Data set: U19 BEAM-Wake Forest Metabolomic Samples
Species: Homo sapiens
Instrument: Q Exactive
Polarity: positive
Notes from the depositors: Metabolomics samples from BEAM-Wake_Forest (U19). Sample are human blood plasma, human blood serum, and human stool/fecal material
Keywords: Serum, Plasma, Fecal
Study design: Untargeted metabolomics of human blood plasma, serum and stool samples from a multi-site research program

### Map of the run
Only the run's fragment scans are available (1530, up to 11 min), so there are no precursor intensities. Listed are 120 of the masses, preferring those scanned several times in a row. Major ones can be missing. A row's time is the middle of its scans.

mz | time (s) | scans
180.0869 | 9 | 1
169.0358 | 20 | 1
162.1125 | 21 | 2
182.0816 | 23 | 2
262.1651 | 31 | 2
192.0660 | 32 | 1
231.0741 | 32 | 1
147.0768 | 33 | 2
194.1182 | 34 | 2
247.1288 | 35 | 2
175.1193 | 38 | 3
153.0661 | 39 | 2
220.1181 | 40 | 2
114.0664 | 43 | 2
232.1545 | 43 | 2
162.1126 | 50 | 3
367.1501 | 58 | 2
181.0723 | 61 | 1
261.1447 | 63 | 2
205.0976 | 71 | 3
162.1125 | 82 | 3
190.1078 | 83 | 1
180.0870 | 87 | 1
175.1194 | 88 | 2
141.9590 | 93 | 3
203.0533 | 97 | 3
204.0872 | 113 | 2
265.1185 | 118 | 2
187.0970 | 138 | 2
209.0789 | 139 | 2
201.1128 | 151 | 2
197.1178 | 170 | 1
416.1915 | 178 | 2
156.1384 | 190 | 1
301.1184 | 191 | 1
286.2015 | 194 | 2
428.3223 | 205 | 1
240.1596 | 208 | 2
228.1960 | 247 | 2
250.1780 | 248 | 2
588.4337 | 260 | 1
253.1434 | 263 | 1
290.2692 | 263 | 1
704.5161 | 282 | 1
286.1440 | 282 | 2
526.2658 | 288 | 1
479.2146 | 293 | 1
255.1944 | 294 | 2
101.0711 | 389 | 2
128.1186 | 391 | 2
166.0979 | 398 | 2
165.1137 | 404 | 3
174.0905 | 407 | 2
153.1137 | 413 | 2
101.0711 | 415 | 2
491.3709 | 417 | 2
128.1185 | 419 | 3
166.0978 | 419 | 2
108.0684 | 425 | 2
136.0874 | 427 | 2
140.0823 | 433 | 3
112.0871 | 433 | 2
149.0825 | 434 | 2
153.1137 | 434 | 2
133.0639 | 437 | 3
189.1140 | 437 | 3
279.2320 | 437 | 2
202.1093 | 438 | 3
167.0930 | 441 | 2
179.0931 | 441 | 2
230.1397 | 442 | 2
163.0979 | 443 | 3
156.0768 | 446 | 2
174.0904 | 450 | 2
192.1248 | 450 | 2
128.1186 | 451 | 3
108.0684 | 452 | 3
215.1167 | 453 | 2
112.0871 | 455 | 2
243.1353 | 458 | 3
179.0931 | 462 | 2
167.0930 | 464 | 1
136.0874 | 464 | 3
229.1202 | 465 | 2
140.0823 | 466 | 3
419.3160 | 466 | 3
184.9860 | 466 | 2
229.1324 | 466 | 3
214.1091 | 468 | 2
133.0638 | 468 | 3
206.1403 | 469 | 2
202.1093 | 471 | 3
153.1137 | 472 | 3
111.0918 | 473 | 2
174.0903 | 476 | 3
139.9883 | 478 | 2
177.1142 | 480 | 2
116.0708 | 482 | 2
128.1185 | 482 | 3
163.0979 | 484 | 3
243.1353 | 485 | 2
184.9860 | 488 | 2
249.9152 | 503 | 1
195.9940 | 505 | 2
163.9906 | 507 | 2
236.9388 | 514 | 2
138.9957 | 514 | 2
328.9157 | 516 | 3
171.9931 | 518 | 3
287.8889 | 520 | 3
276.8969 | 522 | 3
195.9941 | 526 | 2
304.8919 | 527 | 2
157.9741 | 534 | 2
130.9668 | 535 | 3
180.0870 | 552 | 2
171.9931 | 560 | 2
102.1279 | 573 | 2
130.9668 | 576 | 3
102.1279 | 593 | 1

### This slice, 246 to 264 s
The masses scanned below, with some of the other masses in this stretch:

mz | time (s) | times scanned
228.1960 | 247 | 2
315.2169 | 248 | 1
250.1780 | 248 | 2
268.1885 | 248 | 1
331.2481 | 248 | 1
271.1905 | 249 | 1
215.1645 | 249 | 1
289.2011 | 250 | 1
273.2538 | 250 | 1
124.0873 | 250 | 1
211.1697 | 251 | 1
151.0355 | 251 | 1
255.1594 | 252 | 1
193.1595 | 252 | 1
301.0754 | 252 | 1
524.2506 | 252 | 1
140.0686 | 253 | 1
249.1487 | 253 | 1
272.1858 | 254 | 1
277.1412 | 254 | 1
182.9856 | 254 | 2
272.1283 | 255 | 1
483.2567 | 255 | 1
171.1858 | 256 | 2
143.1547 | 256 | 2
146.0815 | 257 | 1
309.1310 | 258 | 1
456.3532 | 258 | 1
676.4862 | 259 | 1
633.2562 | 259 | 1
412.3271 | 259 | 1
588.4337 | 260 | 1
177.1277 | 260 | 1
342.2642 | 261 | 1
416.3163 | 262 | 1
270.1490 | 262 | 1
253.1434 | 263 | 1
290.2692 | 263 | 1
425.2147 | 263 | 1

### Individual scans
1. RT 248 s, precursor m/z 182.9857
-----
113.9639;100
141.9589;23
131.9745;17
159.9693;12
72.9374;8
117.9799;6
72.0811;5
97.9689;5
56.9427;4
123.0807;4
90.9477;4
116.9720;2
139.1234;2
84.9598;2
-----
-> Likely inorganic or metal-containing ion. Estimated probability 0.80.

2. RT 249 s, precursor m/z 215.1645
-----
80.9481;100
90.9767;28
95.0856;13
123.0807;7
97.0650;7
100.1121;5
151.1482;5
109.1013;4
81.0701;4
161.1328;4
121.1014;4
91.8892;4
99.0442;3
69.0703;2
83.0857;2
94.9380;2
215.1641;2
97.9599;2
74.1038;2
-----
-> C12H23O3+; most likely C12H22O3 as [M+H]+. No structure assigned. Some main peaks are unassigned, so the spectrum may be mixed.

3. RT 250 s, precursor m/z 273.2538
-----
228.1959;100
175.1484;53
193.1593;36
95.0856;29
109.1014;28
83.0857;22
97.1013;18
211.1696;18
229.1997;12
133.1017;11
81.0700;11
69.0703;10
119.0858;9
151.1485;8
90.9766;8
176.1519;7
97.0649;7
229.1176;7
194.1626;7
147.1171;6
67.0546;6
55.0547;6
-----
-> Ion formula probably C15H33N2O2+. The call may need more than this one scan. Estimated probability 0.79.
Peaks: 55.0547 C4H7+ | 67.0546 C5H7+ | 69.0703 C5H9+ | 81.0700 C6H9+ | 83.0857 C6H11+ | 95.0856 C7H11+ | 97.0649 C6H9O+ | 97.1013 C7H13+ | 109.1014 C8H13+ | 119.0858 C9H11+ | 133.1017 C10H13+ | 147.1171 C11H15+ | 228.1959 C13H26NO2+ (C2H7N lost)

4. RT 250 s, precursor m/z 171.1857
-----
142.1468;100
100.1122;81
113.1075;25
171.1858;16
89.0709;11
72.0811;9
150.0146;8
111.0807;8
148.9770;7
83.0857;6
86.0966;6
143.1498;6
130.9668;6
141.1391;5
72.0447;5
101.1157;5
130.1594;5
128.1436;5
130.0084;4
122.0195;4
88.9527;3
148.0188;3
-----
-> C10H23N2+; most likely C10H22N2 as [M+H]+. No structure assigned. Estimated probability 0.87.
Peaks: 72.0811 C4H10N+ (C6H13N lost) | 83.0857 C6H11+ (C4H12N2 lost) | 86.0966 C5H12N+ (C5H11N lost) | 100.1122 C6H14N+ (C4H9N lost) | 113.1075 C6H13N2+ (C4H10 lost) | 128.1436 C8H18N+ (C2H5N lost) | 130.1594 C8H20N+ (C2H3N lost) | 141.1391 C8H17N2+ (C2H6 lost) | 171.1858 C10H23N2+ precursor
Possible structures for C10H22N2 [M+H]+ (probability): N,N,N',N'-tetraethylethene-1,2-diamine, CCN(C=CN(CC)CC)CC 0.17 | not listed 0.83

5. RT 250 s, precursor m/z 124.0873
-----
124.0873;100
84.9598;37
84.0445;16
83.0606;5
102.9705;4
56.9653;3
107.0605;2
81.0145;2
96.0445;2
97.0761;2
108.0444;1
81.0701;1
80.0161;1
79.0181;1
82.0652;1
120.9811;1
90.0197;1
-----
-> Ion formula probably C6H10N3+. The call may need more than this one scan.

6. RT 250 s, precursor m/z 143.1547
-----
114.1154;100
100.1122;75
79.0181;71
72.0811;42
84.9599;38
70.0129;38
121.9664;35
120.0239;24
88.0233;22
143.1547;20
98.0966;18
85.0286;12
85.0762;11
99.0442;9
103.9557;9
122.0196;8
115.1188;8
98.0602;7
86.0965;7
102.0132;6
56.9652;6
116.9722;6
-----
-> C8H19N2+; most likely C8H18N2 as [M+H]+. No structure assigned. Estimated probability 0.83.
Peaks: 72.0811 C4H10N+ (C4H9N lost) | 85.0762 C4H9N2+ (C4H10 lost) | 86.0965 C5H12N+ (C3H7N lost) | 98.0966 C6H12N+ (C2H7N lost) | 100.1122 C6H14N+ (C2H5N lost) | 143.1547 C8H19N2+ precursor

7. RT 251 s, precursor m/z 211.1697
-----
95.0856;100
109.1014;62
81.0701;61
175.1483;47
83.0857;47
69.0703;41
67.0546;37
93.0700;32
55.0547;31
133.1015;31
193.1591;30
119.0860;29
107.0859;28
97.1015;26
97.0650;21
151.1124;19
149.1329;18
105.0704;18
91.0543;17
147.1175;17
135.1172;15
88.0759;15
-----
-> Probably FA 13:1;O, C13H24O3, as [M+H-H2O]+. Estimated probability 0.73.
Peaks: 55.0547 C4H7+ | 67.0546 C5H7+ | 69.0703 C5H9+ | 81.0701 C6H9+ | 83.0857 C6H11+ | 91.0543 C7H7+ | 93.0700 C7H9+ | 95.0856 C7H11+ | 97.0650 C6H9O+ | 97.1015 C7H13+ | 105.0704 C8H9+ | 107.0859 C8H11+ | 109.1014 C8H13+ | 133.1015 C10H13+ | 135.1172 C10H15+ (C3H8O2 lost) | 147.1175 C11H15+ | 149.1329 C11H17+ (C2H6O2 lost) | 151.1124 C10H15O+ (C3H8O lost) | 175.1483 C13H19+ (2 H2O lost) | 193.1591 C13H21O+ (H2O lost)

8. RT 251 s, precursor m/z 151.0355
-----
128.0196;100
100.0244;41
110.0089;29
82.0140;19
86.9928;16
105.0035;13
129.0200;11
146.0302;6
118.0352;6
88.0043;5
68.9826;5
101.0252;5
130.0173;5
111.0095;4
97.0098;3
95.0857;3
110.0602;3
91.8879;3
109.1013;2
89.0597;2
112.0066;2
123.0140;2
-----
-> Probably not a sample metabolite as such: magnesium adduct ion, MgC5H7N2O2+. Estimated probability 0.79.

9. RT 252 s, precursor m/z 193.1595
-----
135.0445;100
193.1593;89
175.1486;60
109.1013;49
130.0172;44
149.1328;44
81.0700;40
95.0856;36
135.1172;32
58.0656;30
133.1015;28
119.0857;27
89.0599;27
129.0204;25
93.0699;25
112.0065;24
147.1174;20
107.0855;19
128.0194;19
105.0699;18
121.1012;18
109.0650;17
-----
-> Comes out with scan 7, and together they fit one molecule, C13H24O3, as [M+H-H2O]+ there and [M+H-2H2O]+ here. The ion is then C13H21O+.
Peaks: 81.0700 C6H9+ | 93.0699 C7H9+ | 95.0856 C7H11+ (C6H10O lost) | 105.0699 C8H9+ (C5H12O lost) | 107.0855 C8H11+ (C5H10O lost) | 109.0650 C7H9O+ (C6H12 lost) | 109.1013 C8H13+ (C5H8O lost) | 119.0857 C9H11+ (C4H10O lost) | 121.1012 C9H13+ (C4H8O lost) | 133.1015 C10H13+ (C3H8O lost) | 135.1172 C10H15+ (C3H6O lost) | 147.1174 C11H15+ (C2H6O lost) | 149.1328 C11H17+ (C2H4O lost) | 175.1486 C13H19+ (H2O lost) | 193.1593 C13H21O+ precursor

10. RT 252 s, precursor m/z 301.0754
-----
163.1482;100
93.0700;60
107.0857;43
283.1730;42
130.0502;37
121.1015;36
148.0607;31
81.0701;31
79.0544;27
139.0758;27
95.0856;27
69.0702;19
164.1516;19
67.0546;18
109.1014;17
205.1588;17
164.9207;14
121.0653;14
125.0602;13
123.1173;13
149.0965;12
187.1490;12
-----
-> Ion formula probably C18H15NaOP+. Another ion of the same compound would help confirm this.

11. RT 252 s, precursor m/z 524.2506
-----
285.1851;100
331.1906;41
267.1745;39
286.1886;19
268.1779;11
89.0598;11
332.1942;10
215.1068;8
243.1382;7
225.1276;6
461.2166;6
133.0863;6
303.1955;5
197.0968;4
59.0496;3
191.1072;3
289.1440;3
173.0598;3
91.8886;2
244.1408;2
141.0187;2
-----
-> C26H38NO10+; most likely C26H34O10 as [M+NH4]+. No structure assigned. Estimated probability 0.87.
Peaks: 89.0598 C4H9O2+ | 133.0863 C6H13O3+ | 215.1068 C14H15O2+ | 225.1276 C16H17O+ | 243.1382 C16H19O2+ | 267.1745 C19H23O+ | 285.1851 C19H25O2+ | 303.1955 C19H27O3+ | 331.1906 C20H27O4+ | 461.2166 C25H33O8+ (CH5NO2 lost)

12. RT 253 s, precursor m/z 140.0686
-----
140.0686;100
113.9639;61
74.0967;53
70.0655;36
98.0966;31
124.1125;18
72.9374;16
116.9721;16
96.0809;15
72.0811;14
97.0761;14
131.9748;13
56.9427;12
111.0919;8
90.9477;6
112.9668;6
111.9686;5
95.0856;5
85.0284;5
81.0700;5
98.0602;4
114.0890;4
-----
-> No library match. No formula scored well. Low-mass fragments fit 98.0602 C5H8NO+, 85.0284 C4H5O2+, 72.0811 C4H10N+, 70.0655 C4H8N+.

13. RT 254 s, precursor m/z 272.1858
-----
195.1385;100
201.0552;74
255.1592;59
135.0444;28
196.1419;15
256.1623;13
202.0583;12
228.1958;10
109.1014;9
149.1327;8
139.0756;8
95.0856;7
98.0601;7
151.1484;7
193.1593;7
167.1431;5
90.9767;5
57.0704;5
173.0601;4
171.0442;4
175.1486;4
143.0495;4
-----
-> C14H26NO4+; most likely C14H22O4 as [M+NH4]+. No structure assigned. Estimated probability 0.79.
Peaks: 57.0704 C4H9+ | 95.0856 C7H11+ | 109.1014 C8H13+ | 135.0444 C8H7O2+ | 139.0756 C8H11O2+ | 149.1327 C11H17+ | 151.1484 C11H19+ | 167.1431 C11H19O+ | 175.1486 C13H19+ | 193.1593 C13H21O+ (CH5NO3 lost) | 195.1385 C12H19O2+ (C2H7NO2 lost) | 228.1958 C13H26NO2+ (CO2 lost) | 255.1592 C14H23O4+ (NH3 lost)

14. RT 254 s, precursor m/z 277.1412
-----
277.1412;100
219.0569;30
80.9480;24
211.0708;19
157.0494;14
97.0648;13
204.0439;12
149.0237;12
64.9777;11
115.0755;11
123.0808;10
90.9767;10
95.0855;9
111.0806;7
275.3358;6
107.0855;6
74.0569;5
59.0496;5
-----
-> Appears at about the same time as scan 13, and together they fit one molecule, C14H22O4, as [M+NH4]+ there and [M+Na]+ here. That would make the ion C14H22NaO4+.

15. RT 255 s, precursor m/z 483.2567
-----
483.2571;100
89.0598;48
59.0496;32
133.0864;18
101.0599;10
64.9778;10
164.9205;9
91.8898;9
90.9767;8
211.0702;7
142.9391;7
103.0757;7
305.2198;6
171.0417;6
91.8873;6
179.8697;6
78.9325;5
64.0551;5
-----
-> C23H40NaO9+; most likely C23H40O9 as [M+Na]+. No structure assigned. Another ion of the same compound would help confirm this. Estimated probability 0.86.
Peaks: 59.0496 C3H7O+ | 89.0598 C4H9O2+ | 101.0599 C5H9O2+ | 103.0757 C5H11O2+ | 133.0864 C6H13O3+ | 483.2571 C23H40NaO9+ precursor

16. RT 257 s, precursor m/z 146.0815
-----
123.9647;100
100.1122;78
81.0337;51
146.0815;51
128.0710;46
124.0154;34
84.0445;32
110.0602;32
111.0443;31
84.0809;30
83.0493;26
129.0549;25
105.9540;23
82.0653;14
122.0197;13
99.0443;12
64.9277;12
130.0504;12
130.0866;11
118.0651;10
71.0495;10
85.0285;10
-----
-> Composition C6H12NO3+; not identified further. Another ion of the same compound would help confirm this. Estimated probability 0.95.
Peaks: 71.0495 C4H7O+ (C2H5NO2 lost) | 81.0337 C5H5O+ | 82.0653 C5H8N+ (CH2O2 + H2O lost) | 83.0493 C5H7O+ (CH5NO2 lost) | 84.0445 C4H6NO+ (C2H6O2 lost) | 84.0809 C5H10N+ (CH2O3 lost) | 85.0285 C4H5O2+ (C2H7NO lost) | 99.0443 C5H7O2+ (CH5NO lost) | 110.0602 C6H8NO+ (2 H2O lost) | 111.0443 C6H7O2+ (H2O + NH3 lost) | 128.0710 C6H10NO2+ (H2O lost) | 129.0549 C6H9O3+ (NH3 lost) | 130.0504 C5H8NO3+ (CH4 lost) | 146.0815 C6H12NO3+ precursor

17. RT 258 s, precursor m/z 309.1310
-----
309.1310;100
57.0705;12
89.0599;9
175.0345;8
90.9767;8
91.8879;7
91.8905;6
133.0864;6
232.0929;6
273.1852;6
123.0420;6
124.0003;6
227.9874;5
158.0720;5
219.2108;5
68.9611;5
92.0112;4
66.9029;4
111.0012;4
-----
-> Ion formula probably C14H22NaO6+. Another ion of the same compound would help confirm this.

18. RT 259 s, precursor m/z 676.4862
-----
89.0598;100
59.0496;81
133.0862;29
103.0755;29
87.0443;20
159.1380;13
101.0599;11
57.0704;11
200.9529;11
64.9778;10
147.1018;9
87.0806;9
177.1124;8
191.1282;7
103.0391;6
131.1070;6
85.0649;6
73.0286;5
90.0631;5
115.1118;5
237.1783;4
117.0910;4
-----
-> C32H70NO13+; most likely C32H66O13 as [M+NH4]+. No structure assigned. Estimated probability 0.72.
Peaks: 57.0704 C4H9+ | 59.0496 C3H7O+ | 73.0286 C3H5O2+ | 85.0649 C5H9O+ | 87.0443 C4H7O2+ | 87.0806 C5H11O+ | 89.0598 C4H9O2+ | 101.0599 C5H9O2+ | 103.0391 C4H7O3+ | 103.0755 C5H11O2+ | 115.1118 C7H15O+ | 131.1070 C7H15O2+ | 133.0862 C6H13O3+ | 147.1018 C7H15O3+ | 159.1380 C9H19O2+ | 177.1124 C8H17O4+ | 191.1282 C9H19O4+

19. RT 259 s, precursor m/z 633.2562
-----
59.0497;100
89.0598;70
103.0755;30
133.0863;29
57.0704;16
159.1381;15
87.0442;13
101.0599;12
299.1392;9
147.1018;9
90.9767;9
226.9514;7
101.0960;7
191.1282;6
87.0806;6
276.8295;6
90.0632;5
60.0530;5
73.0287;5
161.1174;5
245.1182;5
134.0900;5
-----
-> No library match. Tentative formulas, best first: C32H41O13+ 0.14. Low-mass fragments fit 159.1381 C9H19O2+, 147.1018 C7H15O3+, 133.0863 C6H13O3+, 103.0755 C5H11O2+, 101.0960 C6H13O+, 101.0599 C5H9O2+, 89.0598 C4H9O2+, 87.0806 C5H11O+, 87.0442 C4H7O2+, 73.0287 C3H5O2+, 59.0497 C3H7O+, 57.0704 C4H9+.

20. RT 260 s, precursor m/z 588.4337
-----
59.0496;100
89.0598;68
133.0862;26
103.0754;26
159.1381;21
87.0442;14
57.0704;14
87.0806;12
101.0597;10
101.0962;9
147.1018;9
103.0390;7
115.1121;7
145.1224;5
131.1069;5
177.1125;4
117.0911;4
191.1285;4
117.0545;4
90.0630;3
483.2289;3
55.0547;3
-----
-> C28H62NO11+; most likely C28H58O11 as [M+NH4]+. No structure assigned. Estimated probability 0.80.
Peaks: 57.0704 C4H9+ | 59.0496 C3H7O+ | 87.0442 C4H7O2+ | 87.0806 C5H11O+ | 89.0598 C4H9O2+ | 101.0597 C5H9O2+ | 101.0962 C6H13O+ | 103.0390 C4H7O3+ | 103.0754 C5H11O2+ | 115.1121 C7H15O+ | 131.1069 C7H15O2+ | 133.0862 C6H13O3+ | 145.1224 C8H17O2+ | 147.1018 C7H15O3+ | 159.1381 C9H19O2+
Possible structures for C28H58O11 [M+NH4]+ (probability): CCCCOCCOCCOCCOCCOCCOCCOCCOCCOCCOCCOCCCC 0.22 | not listed 0.78

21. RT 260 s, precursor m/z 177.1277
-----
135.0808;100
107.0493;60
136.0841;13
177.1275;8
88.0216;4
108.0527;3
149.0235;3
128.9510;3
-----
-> Ion formula probably C12H17O+. Possibly formed in the source. Estimated probability 0.66.
Peaks: 107.0493 C7H7O+ (C5H10 lost) | 135.0808 C9H11O+ (C3H6 lost) | 177.1275 C12H17O+ precursor

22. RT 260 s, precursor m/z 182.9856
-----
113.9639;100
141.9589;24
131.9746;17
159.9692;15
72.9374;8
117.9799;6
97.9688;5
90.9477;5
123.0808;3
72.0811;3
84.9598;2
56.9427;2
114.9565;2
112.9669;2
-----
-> Likely inorganic or metal-containing ion. Estimated probability 0.80.

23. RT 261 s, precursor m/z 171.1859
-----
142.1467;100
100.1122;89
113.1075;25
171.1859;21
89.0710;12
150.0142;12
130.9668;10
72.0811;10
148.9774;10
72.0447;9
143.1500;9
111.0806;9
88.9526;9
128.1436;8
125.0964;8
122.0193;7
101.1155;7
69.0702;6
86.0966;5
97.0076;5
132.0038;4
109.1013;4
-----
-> C10H23N2+; most likely C10H22N2 as [M+H]+. No structure assigned. Estimated probability 0.87.
Peaks: 69.0702 C5H9+ | 72.0811 C4H10N+ (C6H13N lost) | 86.0966 C5H12N+ (C5H11N lost) | 100.1122 C6H14N+ (C4H9N lost) | 113.1075 C6H13N2+ (C4H10 lost) | 128.1436 C8H18N+ (C2H5N lost) | 171.1859 C10H23N2+ precursor
Possible structures for C10H22N2 [M+H]+ (probability): N,N,N',N'-tetraethylethene-1,2-diamine, CCN(C=CN(CC)CC)CC 0.17 | not listed 0.83

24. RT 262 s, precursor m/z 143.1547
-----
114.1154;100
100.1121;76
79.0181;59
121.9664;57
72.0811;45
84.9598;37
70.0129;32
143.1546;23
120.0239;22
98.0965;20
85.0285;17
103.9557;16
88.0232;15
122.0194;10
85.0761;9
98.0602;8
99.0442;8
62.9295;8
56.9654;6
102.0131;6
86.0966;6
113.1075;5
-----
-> C8H19N2+; most likely C8H18N2 as [M+H]+. No structure assigned. Some main peaks are unassigned, so the spectrum may be mixed.

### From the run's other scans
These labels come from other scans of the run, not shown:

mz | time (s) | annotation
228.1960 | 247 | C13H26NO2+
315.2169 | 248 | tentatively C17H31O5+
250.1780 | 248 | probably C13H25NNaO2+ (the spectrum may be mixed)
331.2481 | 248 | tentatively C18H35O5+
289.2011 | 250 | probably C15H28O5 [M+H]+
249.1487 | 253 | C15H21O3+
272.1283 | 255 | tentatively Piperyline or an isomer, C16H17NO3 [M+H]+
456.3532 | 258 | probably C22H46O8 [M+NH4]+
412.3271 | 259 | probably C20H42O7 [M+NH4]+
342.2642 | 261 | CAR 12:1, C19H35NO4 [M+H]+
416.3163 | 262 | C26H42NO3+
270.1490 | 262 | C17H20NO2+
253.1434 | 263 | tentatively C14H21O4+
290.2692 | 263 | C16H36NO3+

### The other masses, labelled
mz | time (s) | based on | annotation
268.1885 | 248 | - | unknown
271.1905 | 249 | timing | probably [M+H-H2O]+ of the molecule that gives 289.2011 (C15H28O5)
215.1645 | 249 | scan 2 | probably C12H22O3 [M+H]+ (the spectrum may be mixed)
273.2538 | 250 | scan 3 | tentatively C15H33N2O2+
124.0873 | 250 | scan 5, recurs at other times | tentatively C6H10N3+ (perhaps background, or a peak's tail)
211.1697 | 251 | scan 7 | likely FA 13:1;O, C13H24O3 [M+H-H2O]+
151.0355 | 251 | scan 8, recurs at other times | probably a magnesium adduct ion (perhaps background, or a peak's tail)
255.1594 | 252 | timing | probably [M+H]+ of the molecule that gives 272.1858 (C14H22O4)
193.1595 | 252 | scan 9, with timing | probably [M+H-2H2O]+ of the molecule that gives 211.1697 (likely FA 13:1;O)
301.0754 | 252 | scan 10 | tentatively C18H15NaOP+
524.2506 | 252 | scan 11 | probably C26H34O10 [M+NH4]+
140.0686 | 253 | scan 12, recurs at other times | unknown (perhaps background, or a peak's tail)
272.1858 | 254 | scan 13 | probably C14H22O4 [M+NH4]+
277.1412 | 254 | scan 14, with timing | probably [M+Na]+ of the molecule that gives 272.1858 (C14H22O4)
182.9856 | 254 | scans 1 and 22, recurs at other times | probably an inorganic or metal-containing ion (perhaps background, or a peak's tail)
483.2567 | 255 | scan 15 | probably C23H40O9 [M+Na]+
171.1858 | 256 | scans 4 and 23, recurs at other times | probably C10H22N2 [M+H]+ (perhaps background, or a peak's tail)
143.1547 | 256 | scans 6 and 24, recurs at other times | probably C8H18N2 [M+H]+ (perhaps background, or a peak's tail)
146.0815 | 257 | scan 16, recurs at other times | probably C6H12NO3+ (perhaps background, or a peak's tail)
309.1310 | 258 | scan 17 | tentatively C14H22NaO6+
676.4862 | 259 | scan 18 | probably C32H66O13 [M+NH4]+
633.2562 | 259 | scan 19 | unknown
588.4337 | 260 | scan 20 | probably C28H58O11 [M+NH4]+
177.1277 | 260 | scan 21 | tentatively C12H17O+
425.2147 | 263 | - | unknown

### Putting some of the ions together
- At 250 s, 2 masses probably come from one molecule, C15H28O5: 289.2011 [M+H]+ and 271.1905 [M+H-H2O]+.
- At 251 s, 2 masses probably come from one molecule, likely FA 13:1;O (C13H24O3): 211.1697 [M+H-H2O]+ and 193.1595 [M+H-2H2O]+.
- At 254 s, 3 masses probably come from one molecule, C14H22O4: 272.1858 [M+NH4]+, 255.1594 [M+H]+ and 277.1412 [M+Na]+.